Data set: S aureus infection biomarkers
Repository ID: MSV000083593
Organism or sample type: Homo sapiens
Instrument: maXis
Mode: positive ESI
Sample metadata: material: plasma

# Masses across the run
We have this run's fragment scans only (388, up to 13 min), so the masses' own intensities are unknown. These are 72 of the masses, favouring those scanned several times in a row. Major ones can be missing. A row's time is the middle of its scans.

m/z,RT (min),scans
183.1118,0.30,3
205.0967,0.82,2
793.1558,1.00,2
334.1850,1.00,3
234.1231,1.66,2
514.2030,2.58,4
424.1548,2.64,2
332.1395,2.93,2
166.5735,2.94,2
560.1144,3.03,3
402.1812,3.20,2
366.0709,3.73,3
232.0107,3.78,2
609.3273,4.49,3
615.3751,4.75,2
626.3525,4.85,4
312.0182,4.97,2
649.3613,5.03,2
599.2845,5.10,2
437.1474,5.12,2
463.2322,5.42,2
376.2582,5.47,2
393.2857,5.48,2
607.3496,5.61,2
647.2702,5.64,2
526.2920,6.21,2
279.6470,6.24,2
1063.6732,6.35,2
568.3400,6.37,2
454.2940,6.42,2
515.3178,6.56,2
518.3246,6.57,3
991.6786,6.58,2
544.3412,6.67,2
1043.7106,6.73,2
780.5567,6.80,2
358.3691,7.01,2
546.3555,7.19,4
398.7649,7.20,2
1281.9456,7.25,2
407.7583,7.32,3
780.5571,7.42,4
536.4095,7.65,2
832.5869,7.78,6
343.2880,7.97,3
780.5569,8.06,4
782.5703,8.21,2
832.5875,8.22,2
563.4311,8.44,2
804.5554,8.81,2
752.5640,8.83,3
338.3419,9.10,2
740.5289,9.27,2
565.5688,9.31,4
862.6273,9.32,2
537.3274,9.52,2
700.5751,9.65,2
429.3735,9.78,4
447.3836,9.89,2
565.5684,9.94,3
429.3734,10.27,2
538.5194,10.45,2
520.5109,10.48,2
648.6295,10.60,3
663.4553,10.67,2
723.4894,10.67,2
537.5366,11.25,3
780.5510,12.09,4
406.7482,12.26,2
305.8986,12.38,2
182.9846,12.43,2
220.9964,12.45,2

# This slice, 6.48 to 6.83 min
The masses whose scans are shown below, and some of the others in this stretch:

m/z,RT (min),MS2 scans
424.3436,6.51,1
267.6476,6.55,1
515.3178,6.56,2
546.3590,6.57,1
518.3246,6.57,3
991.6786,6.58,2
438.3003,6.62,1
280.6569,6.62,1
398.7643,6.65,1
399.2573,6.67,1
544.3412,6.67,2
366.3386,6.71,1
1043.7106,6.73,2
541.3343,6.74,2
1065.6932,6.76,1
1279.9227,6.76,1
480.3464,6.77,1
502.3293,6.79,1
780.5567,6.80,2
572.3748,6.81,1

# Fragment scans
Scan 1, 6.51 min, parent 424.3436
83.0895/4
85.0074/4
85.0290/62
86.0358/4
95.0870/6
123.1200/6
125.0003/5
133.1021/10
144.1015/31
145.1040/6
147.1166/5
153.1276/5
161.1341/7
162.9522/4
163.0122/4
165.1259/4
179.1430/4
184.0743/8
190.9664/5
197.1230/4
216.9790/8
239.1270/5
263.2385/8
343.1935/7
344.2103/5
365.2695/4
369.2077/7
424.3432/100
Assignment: Ion formula probably C25H46NO4+. A better scan would help confirm this.
Annotated peaks: 424.3432 precursor | 365.2695 C22H37O4+ (loss of C3H9N) | 263.2385 C18H31O+ | 239.1270 C13H19O4+ | 179.1430 C12H19O+ | 165.1259 C11H17O+ | 161.1341 C12H17+ | 153.1276 C10H17O+ | 147.1166 C11H15+ | 144.1015 C7H14NO2+ | 133.1021 C10H13+ | 95.0870 C7H11+ | 85.0290 C4H5O2+

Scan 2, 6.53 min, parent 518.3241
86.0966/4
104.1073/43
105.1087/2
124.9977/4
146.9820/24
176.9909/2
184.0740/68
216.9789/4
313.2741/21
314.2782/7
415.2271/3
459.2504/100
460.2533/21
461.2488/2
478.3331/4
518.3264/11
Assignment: Likely the lipid LPC 16:0 (C24H50NO7P, [M+Na]+).
Annotated peaks: 518.3264 precursor | 459.2504 C21H41NaO7P+ (loss of C3H9N) | 313.2741 C19H37O3+ | 104.1073 C5H14NO+ | 86.0966 C5H12N+

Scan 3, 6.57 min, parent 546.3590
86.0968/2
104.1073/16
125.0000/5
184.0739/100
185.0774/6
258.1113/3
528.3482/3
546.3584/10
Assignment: Likely the lipid LPC 20:3 (C28H52NO7P, [M+H]+).
Annotated peaks: 546.3584 precursor | 125.0000 C2H6O4P+ | 104.1073 C5H14NO+

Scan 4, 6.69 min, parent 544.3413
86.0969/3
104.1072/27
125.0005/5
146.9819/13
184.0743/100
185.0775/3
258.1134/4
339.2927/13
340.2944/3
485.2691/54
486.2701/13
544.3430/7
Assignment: Ion formula probably C26H52NNaO7P+. Class: Glycerophospholipids.
Annotated peaks: 146.9819 C2H5NaO4P+ | 104.1072 C5H14NO+

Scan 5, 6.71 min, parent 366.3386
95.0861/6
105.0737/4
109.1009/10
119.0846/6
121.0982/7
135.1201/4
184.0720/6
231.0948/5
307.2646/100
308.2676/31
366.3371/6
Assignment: Likely formula C23H44NO2 ([M]+, ion C23H44NO2+). A better scan would help confirm this.
Annotated peaks: 366.3371 precursor | 307.2646 C20H35O2+ (loss of C3H9N) | 119.0846 C9H11+ | 109.1009 C8H13+ | 95.0861 C7H11+

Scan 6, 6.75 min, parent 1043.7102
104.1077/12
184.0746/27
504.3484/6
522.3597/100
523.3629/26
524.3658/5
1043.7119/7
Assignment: Composition C52H105N2O14P2+; not identified further. Some main peaks are unassigned, so the spectrum may be mixed.

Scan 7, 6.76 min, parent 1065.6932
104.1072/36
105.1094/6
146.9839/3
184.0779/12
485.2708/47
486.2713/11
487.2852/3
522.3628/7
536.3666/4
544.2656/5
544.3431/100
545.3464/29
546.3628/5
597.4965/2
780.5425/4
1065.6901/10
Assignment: Composition C52H104N2NaO14P2+; not identified further. Some main peaks are unassigned, so the spectrum may be mixed.

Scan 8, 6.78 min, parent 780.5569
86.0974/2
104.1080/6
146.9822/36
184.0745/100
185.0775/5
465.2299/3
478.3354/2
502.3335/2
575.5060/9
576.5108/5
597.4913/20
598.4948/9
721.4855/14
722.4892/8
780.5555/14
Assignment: Ion formula probably C42H80NNaO8P+. Class: Glycerophospholipids.
Annotated peaks: 780.5555 precursor | 104.1080 C5H14NO+

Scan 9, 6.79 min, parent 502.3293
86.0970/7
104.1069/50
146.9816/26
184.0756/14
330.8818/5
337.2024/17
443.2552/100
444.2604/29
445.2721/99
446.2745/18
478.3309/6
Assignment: Likely formula C24H50NO6P ([M+Na]+, ion C24H50NNaO6P+). Class: Glycerophospholipids.
Annotated peaks: 443.2552 C21H41NaO6P+ (loss of C3H9N) | 146.9816 C2H5NaO4P+ | 104.1069 C5H14NO+ | 86.0970 C5H12N+

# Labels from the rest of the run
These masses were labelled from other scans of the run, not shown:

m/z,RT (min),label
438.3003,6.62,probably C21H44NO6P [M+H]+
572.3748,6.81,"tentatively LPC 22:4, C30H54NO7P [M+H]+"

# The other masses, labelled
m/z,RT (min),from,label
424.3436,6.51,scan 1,tentatively C25H46NO4+
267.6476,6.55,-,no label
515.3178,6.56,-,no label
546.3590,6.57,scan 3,"likely LPC 20:3, C28H52NO7P [M+H]+"
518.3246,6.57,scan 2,"likely LPC 16:0, C24H50NO7P [M+Na]+"
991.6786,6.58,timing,probably [2M+H]+ of the molecule that gives 518.3246 (likely LPC 16:0)
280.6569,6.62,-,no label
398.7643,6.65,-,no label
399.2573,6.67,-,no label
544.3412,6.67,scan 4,tentatively C26H52NNaO7P+
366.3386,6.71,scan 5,probably C23H44NO2 [M]+
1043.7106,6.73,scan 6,probably C52H105N2O14P2+ (the spectrum may be mixed)
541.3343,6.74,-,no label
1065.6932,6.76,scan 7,probably C52H104N2NaO14P2+ (the spectrum may be mixed)
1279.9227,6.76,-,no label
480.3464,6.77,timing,probably [M+H]+ of the molecule that gives 502.3293 (C24H50NO6P)
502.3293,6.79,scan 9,probably C24H50NO6P [M+Na]+
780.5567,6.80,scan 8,tentatively C42H80NNaO8P+

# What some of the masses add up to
- At 6.57 min, 2 masses probably come from one molecule, likely LPC 16:0 (C24H50NO7P): 518.3246 [M+Na]+ and 991.6786 [2M+H]+.
- At 6.79 min, 2 masses probably come from one molecule, C24H50NO6P: 502.3293 [M+Na]+ and 480.3464 [M+H]+.